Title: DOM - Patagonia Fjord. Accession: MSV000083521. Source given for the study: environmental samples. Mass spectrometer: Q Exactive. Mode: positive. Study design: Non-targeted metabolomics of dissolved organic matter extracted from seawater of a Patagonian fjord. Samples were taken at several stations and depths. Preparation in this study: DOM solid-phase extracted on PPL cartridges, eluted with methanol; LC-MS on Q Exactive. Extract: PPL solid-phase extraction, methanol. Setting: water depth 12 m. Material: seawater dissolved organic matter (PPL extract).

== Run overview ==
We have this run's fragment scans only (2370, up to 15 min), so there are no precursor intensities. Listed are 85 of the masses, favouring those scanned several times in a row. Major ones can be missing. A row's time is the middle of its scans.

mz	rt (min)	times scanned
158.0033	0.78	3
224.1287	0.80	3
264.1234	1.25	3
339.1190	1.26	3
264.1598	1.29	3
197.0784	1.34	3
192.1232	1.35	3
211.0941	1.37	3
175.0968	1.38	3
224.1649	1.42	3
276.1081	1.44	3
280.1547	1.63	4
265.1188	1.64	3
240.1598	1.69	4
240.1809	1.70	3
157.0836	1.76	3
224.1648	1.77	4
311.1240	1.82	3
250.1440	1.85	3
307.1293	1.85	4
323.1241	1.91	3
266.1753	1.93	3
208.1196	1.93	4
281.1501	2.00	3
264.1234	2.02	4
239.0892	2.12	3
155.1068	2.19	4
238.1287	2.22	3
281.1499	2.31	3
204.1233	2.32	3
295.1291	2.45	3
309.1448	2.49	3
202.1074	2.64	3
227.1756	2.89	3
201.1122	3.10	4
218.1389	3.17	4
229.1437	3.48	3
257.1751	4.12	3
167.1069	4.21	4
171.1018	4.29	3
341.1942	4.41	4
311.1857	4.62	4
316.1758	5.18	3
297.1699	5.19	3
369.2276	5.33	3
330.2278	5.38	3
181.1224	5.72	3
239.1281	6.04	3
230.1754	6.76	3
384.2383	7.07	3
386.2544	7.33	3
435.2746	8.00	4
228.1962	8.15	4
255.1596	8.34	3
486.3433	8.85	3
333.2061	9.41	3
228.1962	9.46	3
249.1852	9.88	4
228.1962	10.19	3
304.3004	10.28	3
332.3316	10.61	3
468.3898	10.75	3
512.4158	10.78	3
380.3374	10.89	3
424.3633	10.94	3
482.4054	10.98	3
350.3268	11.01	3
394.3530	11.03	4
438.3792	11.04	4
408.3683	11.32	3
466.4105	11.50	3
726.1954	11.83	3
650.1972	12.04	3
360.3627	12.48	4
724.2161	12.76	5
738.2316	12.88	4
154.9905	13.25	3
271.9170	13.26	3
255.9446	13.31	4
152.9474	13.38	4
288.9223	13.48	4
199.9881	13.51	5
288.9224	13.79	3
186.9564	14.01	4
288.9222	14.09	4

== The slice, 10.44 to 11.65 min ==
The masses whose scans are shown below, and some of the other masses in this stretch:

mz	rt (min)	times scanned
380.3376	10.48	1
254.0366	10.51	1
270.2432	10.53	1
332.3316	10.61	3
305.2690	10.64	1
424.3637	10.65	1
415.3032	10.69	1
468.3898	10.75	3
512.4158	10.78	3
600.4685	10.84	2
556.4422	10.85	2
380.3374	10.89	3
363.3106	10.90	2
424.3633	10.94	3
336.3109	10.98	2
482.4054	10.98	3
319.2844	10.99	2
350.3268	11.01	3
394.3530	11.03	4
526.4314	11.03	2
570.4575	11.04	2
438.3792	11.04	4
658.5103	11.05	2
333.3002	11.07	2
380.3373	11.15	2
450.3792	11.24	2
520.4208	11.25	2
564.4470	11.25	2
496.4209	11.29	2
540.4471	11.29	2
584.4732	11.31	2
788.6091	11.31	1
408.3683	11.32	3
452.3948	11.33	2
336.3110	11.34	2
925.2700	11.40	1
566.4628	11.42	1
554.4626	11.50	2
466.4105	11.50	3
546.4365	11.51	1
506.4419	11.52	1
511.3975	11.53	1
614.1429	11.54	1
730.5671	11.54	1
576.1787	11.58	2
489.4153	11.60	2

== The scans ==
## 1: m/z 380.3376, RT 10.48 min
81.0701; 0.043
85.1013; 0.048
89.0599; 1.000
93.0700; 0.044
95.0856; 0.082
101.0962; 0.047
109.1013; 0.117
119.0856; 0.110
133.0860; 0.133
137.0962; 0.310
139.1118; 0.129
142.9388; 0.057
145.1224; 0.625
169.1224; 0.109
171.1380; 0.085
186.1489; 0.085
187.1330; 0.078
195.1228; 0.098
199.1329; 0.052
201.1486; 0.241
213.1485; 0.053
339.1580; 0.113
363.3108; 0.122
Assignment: Likely 3,6,9,12-Tetraoxatetracosan-1-ol, CCCCCCCCCCCCOCCOCCOCCOCCO or a close isomer (C20H42O5, [M+NH4]+). Confidence 0.80. Class: Organooxygen compounds.
Ranked candidates for C20H42O5 [M+NH4]+:
- 3,6,9,12-Tetraoxatetracosan-1-ol, CCCCCCCCCCCCOCCOCCOCCOCCO 0.39
- something else 0.61
Annotated peaks:
- 363.3108 C20H43O5+ (loss of NH3)
- 201.1486 C11H21O3+
- 199.1329 C11H19O3+
- 195.1228 C8H19O5+
- 187.1330 C10H19O3+
- 186.1489 C10H20NO2+
- 171.1380 C10H19O2+
- 169.1224 C10H17O2+
- 145.1224 C8H17O2+
- 139.1118 C9H15O+
- 137.0962 C9H13O+
- 119.0856 C9H11+
- 109.1013 C8H13+
- 101.0962 C6H13O+
- 95.0856 C7H11+
- 93.0700 C7H9+
- 85.1013 C6H13+
- 81.0701 C6H9+

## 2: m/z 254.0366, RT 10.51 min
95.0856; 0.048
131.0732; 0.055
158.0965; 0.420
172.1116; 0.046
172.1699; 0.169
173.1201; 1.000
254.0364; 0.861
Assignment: Unassigned.

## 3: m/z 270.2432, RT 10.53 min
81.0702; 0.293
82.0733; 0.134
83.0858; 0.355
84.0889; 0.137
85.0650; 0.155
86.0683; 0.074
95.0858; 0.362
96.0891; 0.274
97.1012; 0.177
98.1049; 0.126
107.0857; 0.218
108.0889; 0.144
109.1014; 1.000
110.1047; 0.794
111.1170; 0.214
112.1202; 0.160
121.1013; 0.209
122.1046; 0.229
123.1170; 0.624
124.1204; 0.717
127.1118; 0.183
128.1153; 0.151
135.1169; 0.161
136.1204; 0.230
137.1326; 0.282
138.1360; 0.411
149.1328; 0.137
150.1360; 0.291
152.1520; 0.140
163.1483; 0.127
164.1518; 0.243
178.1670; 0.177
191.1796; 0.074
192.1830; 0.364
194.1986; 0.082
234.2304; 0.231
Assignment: The ion is C16H32NO2+.

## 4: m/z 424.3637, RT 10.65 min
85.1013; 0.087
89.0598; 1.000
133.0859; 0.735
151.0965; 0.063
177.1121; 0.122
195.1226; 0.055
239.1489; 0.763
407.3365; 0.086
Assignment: Likely Laureth-5, CCCCCCCCCCCCOCCOCCOCCOCCOCCO or a close isomer (C22H46O6, [M+NH4]+). Confidence 0.80. Class: Organooxygen compounds.
Annotated peaks:
- 407.3365 C22H47O6+ (loss of NH3)
- 239.1489 C10H23O6+
- 195.1226 C8H19O5+
- 151.0965 C6H15O4+
- 85.1013 C6H13+

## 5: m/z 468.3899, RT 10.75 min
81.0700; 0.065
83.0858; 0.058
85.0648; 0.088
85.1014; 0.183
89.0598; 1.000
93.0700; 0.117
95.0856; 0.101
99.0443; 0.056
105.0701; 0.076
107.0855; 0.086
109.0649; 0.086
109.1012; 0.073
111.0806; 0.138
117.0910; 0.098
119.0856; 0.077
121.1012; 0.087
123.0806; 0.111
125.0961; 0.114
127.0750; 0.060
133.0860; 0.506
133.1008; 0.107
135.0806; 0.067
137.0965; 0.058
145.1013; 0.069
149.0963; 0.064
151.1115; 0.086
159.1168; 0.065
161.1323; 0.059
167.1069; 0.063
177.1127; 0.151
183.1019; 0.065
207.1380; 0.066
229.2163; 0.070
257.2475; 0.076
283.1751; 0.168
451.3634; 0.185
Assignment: Ion C24H54NO7+, likely [M+NH4]+ of C24H50O7; structure open. Confidence 0.92. Class: Organooxygen compounds. This scan alone may not settle the call.
Ranked candidates for C24H50O7 [M+NH4]+:
- CCCCCCCCCCOCC(C)OCC(C)OCCOCCOCCOCCO (in silico) 0.13
- something else 0.87
Annotated peaks:
- 451.3634 C24H51O7+ (loss of NH3)
- 283.1751 C12H27O7+
- 257.2475 C16H33O2+
- 229.2163 C14H29O2+
- 207.1380 C13H19O2+
- 183.1019 C10H15O3+
- 167.1069 C10H15O2+
- 161.1323 C12H17+
- 159.1168 C12H15+
- 151.1115 C10H15O+
- 149.0963 C10H13O+
- 145.1013 C11H13+
- 137.0965 C9H13O+
- 127.0750 C7H11O2+
- 125.0961 C8H13O+
- 119.0856 C9H11+
- 117.0910 C6H13O2+
- 111.0806 C7H11O+
- 109.1012 C8H13+
- 109.0649 C7H9O+
- 107.0855 C8H11+
- 105.0701 C8H9+
- 99.0443 C5H7O2+
- 95.0856 C7H11+
- 93.0700 C7H9+
- 85.1014 C6H13+
- 85.0648 C5H9O+
- 83.0858 C6H11+
- 81.0700 C6H9+

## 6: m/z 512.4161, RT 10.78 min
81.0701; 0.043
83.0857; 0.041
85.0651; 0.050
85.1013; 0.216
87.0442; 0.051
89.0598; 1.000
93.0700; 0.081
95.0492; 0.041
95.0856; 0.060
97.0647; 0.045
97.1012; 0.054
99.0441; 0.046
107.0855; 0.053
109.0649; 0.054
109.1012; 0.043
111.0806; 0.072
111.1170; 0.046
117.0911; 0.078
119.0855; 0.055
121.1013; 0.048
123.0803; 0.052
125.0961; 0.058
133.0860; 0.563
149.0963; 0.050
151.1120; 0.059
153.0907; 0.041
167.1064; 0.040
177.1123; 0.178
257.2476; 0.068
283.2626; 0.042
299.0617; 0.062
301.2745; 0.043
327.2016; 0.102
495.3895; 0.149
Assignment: [M+NH4]+ of C26H54O8; a weak lead is Dodecylheptaglycol, CCCCCCCCCCCCOCCOCCOCCOCCOCCOCCOCCO or something close to it. Confidence 0.66. Class: Organooxygen compounds.
Annotated peaks:
- 495.3895 C26H55O8+ (loss of NH3)
- 327.2016 C14H31O8+
- 257.2476 C16H33O2+
- 177.1123 C8H17O4+
- 167.1064 C10H15O2+
- 153.0907 C9H13O2+
- 151.1120 C10H15O+
- 149.0963 C10H13O+
- 125.0961 C8H13O+
- 119.0855 C9H11+
- 117.0911 C6H13O2+
- 111.1170 C8H15+
- 111.0806 C7H11O+
- 109.1012 C8H13+
- 109.0649 C7H9O+
- 107.0855 C8H11+
- 99.0441 C5H7O2+
- 97.1012 C7H13+
- 97.0647 C6H9O+
- 95.0856 C7H11+
- 95.0492 C6H7O+
- 93.0700 C7H9+
- 89.0598 C4H9O2+
- 87.0442 C4H7O2+
- 85.1013 C6H13+
- 85.0651 C5H9O+
- 83.0857 C6H11+
- 81.0701 C6H9+

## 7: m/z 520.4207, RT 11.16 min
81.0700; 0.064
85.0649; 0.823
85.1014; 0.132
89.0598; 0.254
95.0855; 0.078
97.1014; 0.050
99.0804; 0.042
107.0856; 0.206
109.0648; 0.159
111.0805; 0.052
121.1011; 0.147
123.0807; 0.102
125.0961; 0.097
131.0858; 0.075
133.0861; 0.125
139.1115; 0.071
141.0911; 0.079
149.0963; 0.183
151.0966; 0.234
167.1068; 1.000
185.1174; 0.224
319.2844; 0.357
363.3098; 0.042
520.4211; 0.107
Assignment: Candidate ion formulas, none certain: C28H58NO7+, score 0.65. Top candidate: [M+NH4]+ of C28H54O7. If C28H58NO7+: assigned ions: 363.3098 C20H43O5+, 319.2844 C18H39O4+, 185.1174 C10H17O3+, 167.1068 C10H15O2+, 151.0966 C6H15O4+, 149.0963 C10H13O+, 141.0911 C8H13O2+, 139.1115 C9H15O+, 131.0858 C10H11+, 125.0961 C8H13O+, 111.0805 C7H11O+, 109.0648 C7H9O+, 107.0856 C8H11+, 99.0804 C6H11O+, 97.1014 C7H13+, 95.0855 C7H11+, 85.1014 C6H13+, 85.0649 C5H9O+, 81.0700 C6H9+.

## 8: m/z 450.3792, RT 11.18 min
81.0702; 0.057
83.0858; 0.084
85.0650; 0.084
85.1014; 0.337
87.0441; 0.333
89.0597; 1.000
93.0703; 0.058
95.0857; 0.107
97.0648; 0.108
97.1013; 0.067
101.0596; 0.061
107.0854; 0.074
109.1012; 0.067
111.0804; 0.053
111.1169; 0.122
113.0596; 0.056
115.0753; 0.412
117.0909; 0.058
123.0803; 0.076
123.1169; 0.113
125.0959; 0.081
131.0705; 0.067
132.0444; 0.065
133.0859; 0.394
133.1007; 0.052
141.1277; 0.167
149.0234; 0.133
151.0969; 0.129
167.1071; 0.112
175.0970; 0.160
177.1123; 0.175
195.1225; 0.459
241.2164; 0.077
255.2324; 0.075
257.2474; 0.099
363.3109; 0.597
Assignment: Ion formula probably C24H52NO6+. Confidence 0.56.
Annotated peaks:
- 363.3109 C20H43O5+ (loss of C4H9NO)
- 257.2474 C16H33O2+
- 241.2164 C15H29O2+
- 195.1225 C8H19O5+
- 175.0970 C8H15O4+
- 167.1071 C10H15O2+
- 151.0969 C6H15O4+
- 141.1277 C9H17O+
- 131.0705 C6H11O3+
- 125.0959 C8H13O+
- 123.1169 C9H15+
- 117.0909 C6H13O2+
- 115.0753 C6H11O2+
- 113.0596 C6H9O2+
- 111.1169 C8H15+
- 111.0804 C7H11O+
- 109.1012 C8H13+
- 107.0854 C8H11+
- 101.0596 C5H9O2+
- 97.1013 C7H13+
- 97.0648 C6H9O+
- 95.0857 C7H11+
- 93.0703 C7H9+
- 87.0441 C4H7O2+
- 85.1014 C6H13+
- 85.0650 C5H9O+
- 83.0858 C6H11+
- 81.0702 C6H9+

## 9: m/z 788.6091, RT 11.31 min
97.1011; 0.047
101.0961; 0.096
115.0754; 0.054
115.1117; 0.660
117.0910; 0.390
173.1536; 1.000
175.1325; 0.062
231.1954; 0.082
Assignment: Ion C40H86NO13+, likely [M+NH4]+ of C40H82O13; structure open. Confidence 0.87. Class: Organooxygen compounds.
Ranked candidates for C40H82O13 [M+NH4]+:
- CCCCOCC(C)OCC(C)OCC(C)OCC(C)OCC(C)OCC(C)OCC(C)OCC(C)OCC(C)OCC(C)OCC(C)OCC(C)O 0.49
- CCCCOC(C)COC(C)COC(C)COC(C)COC(C)COC(C)COC(C)COC(C)COC(C)COC(C)COC(C)COC(C)CO 0.15
- something else 0.36
Annotated peaks:
- 231.1954 C13H27O3+
- 175.1325 C9H19O3+
- 173.1536 C10H21O2+
- 117.0910 C6H13O2+
- 115.1117 C7H15O+
- 115.0754 C6H11O2+
- 101.0961 C6H13O+
- 97.1011 C7H13+

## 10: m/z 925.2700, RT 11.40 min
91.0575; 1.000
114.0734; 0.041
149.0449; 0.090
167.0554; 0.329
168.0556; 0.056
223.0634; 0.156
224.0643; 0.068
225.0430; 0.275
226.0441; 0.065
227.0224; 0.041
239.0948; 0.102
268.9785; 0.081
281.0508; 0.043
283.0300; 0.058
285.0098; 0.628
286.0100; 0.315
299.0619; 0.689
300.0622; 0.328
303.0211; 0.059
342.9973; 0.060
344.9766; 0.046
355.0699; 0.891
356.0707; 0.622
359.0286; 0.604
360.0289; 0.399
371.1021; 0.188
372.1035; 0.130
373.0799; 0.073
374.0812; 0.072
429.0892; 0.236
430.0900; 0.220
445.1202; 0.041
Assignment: Reads as siloxane background ion. Confidence 0.95.

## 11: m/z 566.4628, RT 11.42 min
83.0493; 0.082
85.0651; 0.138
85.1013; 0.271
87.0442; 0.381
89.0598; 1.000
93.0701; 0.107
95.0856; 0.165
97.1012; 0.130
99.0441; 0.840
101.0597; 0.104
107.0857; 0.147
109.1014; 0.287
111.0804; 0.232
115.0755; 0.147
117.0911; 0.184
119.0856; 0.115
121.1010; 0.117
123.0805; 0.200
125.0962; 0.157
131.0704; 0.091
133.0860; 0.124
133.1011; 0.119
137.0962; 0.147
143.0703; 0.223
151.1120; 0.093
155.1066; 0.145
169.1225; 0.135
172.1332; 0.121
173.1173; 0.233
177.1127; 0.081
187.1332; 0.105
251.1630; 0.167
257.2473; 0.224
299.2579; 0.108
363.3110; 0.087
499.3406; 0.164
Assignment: Ion C30H64NO8+, likely [M+NH4]+ of C30H60O8; structure open. This scan alone may not settle the call. Confidence 0.92.
Annotated peaks:
- 363.3110 C20H43O5+
- 299.2579 C18H35O3+
- 257.2473 C16H33O2+
- 187.1332 C10H19O3+
- 173.1173 C9H17O3+
- 172.1332 C9H18NO2+
- 169.1225 C10H17O2+
- 155.1066 C9H15O2+
- 151.1120 C10H15O+
- 143.0703 C7H11O3+
- 137.0962 C9H13O+
- 131.0704 C6H11O3+
- 125.0962 C8H13O+
- 119.0856 C9H11+
- 117.0911 C6H13O2+
- 115.0755 C6H11O2+
- 111.0804 C7H11O+
- 109.1014 C8H13+
- 107.0857 C8H11+
- 101.0597 C5H9O2+
- 99.0441 C5H7O2+
- 97.1012 C7H13+
- 95.0856 C7H11+
- 93.0701 C7H9+
- 87.0442 C4H7O2+
- 85.1013 C6H13+
- 85.0651 C5H9O+
- 83.0493 C5H7O+

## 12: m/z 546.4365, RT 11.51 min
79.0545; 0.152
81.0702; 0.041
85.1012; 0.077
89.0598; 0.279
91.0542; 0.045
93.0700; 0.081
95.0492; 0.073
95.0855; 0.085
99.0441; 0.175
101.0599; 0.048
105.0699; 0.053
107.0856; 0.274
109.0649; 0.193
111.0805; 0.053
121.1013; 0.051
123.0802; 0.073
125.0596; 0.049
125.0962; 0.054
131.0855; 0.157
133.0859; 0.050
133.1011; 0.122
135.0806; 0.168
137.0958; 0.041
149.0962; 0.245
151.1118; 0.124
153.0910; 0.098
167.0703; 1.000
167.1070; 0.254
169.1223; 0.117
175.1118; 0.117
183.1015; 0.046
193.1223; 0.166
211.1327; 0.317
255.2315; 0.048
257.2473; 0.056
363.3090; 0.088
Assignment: Ion formula probably C30H60NO7+. Another ion of the same compound would help confirm this. Confidence 0.74.
Annotated peaks:
- 257.2473 C16H33O2+
- 255.2315 C16H31O2+
- 211.1327 C12H19O3+
- 193.1223 C12H17O2+
- 183.1015 C10H15O3+
- 175.1118 C12H15O+
- 169.1223 C10H17O2+
- 167.1070 C10H15O2+
- 167.0703 C9H11O3+
- 153.0910 C9H13O2+
- 151.1118 C10H15O+
- 149.0962 C10H13O+
- 137.0958 C9H13O+
- 131.0855 C10H11+
- 125.0962 C8H13O+
- 125.0596 C7H9O2+
- 111.0805 C7H11O+
- 109.0649 C7H9O+
- 107.0856 C8H11+
- 105.0699 C8H9+
- 101.0599 C5H9O2+
- 99.0441 C5H7O2+
- 95.0855 C7H11+
- 95.0492 C6H7O+
- 93.0700 C7H9+
- 91.0542 C7H7+
- 85.1012 C6H13+
- 81.0702 C6H9+
- 79.0545 C6H7+

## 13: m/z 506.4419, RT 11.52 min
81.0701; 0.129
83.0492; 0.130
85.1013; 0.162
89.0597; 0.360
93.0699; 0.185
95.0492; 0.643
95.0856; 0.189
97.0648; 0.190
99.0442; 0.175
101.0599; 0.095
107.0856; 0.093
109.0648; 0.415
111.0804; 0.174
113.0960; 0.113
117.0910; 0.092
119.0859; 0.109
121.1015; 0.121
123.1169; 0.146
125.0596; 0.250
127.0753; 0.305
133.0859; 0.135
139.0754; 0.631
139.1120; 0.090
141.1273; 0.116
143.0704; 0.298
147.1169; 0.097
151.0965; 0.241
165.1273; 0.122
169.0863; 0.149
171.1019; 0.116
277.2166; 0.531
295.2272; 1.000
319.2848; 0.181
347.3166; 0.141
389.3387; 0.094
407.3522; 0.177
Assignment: Ion formula probably C28H60NO6+. Another ion of the same compound would help confirm this. Confidence 0.75.
Annotated peaks:
- 407.3522 C26H47O3+
- 347.3166 C20H43O4+
- 319.2848 C18H39O4+
- 277.2166 C18H29O2+
- 171.1019 C9H15O3+
- 169.0863 C9H13O3+
- 165.1273 C11H17O+
- 151.0965 C6H15O4+
- 147.1169 C11H15+
- 143.0704 C7H11O3+
- 141.1273 C9H17O+
- 139.1120 C9H15O+
- 139.0754 C8H11O2+
- 127.0753 C7H11O2+
- 125.0596 C7H9O2+
- 123.1169 C9H15+
- 119.0859 C9H11+
- 117.0910 C6H13O2+
- 113.0960 C7H13O+
- 111.0804 C7H11O+
- 109.0648 C7H9O+
- 107.0856 C8H11+
- 101.0599 C5H9O2+
- 99.0442 C5H7O2+
- 97.0648 C6H9O+
- 95.0856 C7H11+
- 95.0492 C6H7O+
- 93.0699 C7H9+
- 85.1013 C6H13+
- 83.0492 C5H7O+
- 81.0701 C6H9+

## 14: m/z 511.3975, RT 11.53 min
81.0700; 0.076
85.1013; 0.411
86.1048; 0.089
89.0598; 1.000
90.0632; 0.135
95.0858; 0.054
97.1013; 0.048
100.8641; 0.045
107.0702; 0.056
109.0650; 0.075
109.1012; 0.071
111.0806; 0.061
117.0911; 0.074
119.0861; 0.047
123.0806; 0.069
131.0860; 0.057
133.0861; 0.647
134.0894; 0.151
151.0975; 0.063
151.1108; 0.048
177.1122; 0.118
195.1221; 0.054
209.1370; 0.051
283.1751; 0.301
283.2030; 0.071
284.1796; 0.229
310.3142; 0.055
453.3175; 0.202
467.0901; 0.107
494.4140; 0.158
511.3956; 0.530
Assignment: Ion formula probably C28H56NaO6+. Confidence 0.58.
Annotated peaks:
- 511.3956 C28H56NaO6+ (precursor)
- 453.3175 C24H46NaO6+ (loss of C4H10)
- 195.1221 C8H19O5+
- 151.1108 C10H15O+
- 151.0975 C6H15O4+
- 131.0860 C10H11+
- 119.0861 C9H11+
- 117.0911 C6H13O2+
- 111.0806 C7H11O+
- 109.1012 C8H13+
- 109.0650 C7H9O+
- 107.0702 C4H11O3+
- 97.1013 C7H13+
- 95.0858 C7H11+
- 85.1013 C6H13+
- 81.0700 C6H9+

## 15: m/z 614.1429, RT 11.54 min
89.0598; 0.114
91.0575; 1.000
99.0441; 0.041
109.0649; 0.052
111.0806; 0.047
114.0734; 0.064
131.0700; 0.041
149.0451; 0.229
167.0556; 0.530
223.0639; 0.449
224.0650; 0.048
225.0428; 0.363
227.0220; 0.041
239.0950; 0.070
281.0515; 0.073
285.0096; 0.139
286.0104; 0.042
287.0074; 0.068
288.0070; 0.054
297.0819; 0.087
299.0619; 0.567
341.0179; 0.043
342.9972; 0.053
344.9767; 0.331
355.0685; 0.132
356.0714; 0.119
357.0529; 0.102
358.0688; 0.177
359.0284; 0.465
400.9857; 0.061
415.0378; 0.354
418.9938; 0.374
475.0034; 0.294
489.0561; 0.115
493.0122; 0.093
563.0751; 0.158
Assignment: Reads as siloxane background ion. Confidence 0.95.

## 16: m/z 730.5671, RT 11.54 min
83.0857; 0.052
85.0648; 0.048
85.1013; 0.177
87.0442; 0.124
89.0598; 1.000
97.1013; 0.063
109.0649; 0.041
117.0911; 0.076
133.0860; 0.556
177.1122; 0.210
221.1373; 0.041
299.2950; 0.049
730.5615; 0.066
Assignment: [M+NH4]+ of C37H76O12; a weak lead is CCCCCCCCCCCCCCCOCCOCCOCCOCCOCCOCCOCCOCCOCCOCCOCCO or something close to it. Confidence 0.52. Class: Organooxygen compounds.
Ranked candidates for C37H76O12 [M+NH4]+:
- CCCCCCCCCCCCCCCOCCOCCOCCOCCOCCOCCOCCOCCOCCOCCOCCO 0.41
- something else 0.59
Annotated peaks:
- 730.5615 C37H80NO12+ (precursor)
- 299.2950 C19H39O2+
- 177.1122 C8H17O4+
- 117.0911 C6H13O2+
- 109.0649 C7H9O+
- 97.1013 C7H13+
- 89.0598 C4H9O2+
- 87.0442 C4H7O2+
- 85.1013 C6H13+
- 85.0648 C5H9O+
- 83.0857 C6H11+

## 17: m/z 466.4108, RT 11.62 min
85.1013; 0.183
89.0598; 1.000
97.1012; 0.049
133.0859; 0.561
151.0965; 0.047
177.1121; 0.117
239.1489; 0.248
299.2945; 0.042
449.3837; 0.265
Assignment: [M+NH4]+ of C25H52O6; a weak lead is CCCCCCCCCCCCCCCOCCOCCOCCOCCOCCO or something close to it. Confidence 0.54.
Annotated peaks:
- 449.3837 C25H53O6+ (loss of NH3)
- 239.1489 C10H23O6+
- 151.0965 C6H15O4+
- 97.1012 C7H13+
- 85.1013 C6H13+

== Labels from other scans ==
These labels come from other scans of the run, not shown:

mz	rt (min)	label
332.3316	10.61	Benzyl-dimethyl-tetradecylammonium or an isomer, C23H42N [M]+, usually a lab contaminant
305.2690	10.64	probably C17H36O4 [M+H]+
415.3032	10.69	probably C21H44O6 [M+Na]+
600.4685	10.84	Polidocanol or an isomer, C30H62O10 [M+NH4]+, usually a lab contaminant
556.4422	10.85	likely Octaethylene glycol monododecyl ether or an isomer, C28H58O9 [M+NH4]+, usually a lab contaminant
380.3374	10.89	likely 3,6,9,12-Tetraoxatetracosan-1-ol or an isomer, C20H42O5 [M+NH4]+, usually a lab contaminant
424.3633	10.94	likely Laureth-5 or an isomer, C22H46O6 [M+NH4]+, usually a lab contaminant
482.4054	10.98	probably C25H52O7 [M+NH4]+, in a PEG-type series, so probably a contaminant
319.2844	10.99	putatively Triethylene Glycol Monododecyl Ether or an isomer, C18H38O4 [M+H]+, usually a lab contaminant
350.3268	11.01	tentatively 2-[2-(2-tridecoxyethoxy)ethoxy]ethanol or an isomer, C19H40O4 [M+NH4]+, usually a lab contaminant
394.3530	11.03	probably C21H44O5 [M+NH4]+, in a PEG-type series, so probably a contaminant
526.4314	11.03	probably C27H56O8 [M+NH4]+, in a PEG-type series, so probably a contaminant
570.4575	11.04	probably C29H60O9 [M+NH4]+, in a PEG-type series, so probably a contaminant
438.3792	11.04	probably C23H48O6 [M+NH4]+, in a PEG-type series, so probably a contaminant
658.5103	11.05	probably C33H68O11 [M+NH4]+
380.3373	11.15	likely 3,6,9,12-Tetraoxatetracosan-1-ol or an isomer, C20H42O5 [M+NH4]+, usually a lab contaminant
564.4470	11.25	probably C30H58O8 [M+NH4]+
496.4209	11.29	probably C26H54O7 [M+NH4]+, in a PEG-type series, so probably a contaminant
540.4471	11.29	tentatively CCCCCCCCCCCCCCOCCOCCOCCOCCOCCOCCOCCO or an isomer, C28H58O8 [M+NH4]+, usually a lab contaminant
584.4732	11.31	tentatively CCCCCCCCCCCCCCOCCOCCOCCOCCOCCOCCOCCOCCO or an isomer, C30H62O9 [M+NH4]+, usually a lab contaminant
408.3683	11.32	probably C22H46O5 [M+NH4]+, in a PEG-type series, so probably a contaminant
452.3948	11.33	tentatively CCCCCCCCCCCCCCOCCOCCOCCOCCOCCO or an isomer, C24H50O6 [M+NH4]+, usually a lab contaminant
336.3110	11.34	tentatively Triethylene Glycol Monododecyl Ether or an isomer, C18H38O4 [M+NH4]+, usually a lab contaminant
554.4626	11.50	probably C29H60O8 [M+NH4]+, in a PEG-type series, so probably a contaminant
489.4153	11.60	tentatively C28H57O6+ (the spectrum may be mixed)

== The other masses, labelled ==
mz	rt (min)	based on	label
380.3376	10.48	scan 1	likely 3,6,9,12-Tetraoxatetracosan-1-ol or an isomer, C20H42O5 [M+NH4]+, usually a lab contaminant
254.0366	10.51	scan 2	unassigned
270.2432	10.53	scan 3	probably C16H32NO2+
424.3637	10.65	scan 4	likely Laureth-5 or an isomer, C22H46O6 [M+NH4]+, usually a lab contaminant
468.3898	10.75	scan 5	probably C24H50O7 [M+NH4]+, in a PEG-type series, so probably a contaminant
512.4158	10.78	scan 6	tentatively Dodecylheptaglycol or an isomer, C26H54O8 [M+NH4]+, usually a lab contaminant
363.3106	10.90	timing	probably [M+H]+ of the molecule that gives 380.3374 (likely 3,6,9,12-Tetraoxatetracosan-1-ol or an isomer), usually a lab contaminant
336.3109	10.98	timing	probably [M+NH4]+ of the molecule that gives 319.2844 (putatively Triethylene Glycol Monododecyl Ether or an isomer), usually a lab contaminant
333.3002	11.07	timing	probably [M+H]+ of the molecule that gives 350.3268 (tentatively 2-[2-(2-tridecoxyethoxy)ethoxy]ethanol or an isomer), usually a lab contaminant
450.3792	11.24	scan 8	tentatively C24H52NO6+
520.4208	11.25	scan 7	unassigned
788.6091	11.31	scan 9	probably C40H82O13 [M+NH4]+
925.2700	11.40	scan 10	probably a siloxane background ion
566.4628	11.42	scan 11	probably C30H60O8 [M+NH4]+
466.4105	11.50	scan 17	tentatively CCCCCCCCCCCCCCCOCCOCCOCCOCCOCCO or an isomer, C25H52O6 [M+NH4]+, usually a lab contaminant
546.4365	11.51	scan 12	tentatively C30H60NO7+
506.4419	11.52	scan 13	tentatively C28H60NO6+
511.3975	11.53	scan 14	tentatively C28H56NaO6+
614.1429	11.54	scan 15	probably a siloxane background ion
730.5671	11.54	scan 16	tentatively CCCCCCCCCCCCCCCOCCOCCOCCOCCOCCOCCOCCOCCOCCOCCOCCO or an isomer, C37H76O12 [M+NH4]+, usually a lab contaminant
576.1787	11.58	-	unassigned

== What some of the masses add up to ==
- At 10.89 min, 2 masses probably come from one molecule, likely 3,6,9,12-Tetraoxatetracosan-1-ol or an isomer (C20H42O5), usually a lab contaminant: 380.3374 [M+NH4]+ and 363.3106 [M+H]+.
- At 10.99 min, 2 masses probably come from one molecule, putatively Triethylene Glycol Monododecyl Ether or an isomer (C18H38O4), usually a lab contaminant: 319.2844 [M+H]+ and 336.3109 [M+NH4]+.
- At 11.01 min, 2 masses probably come from one molecule, tentatively 2-[2-(2-tridecoxyethoxy)ethoxy]ethanol or an isomer (C19H40O4), usually a lab contaminant: 350.3268 [M+NH4]+ and 333.3002 [M+H]+.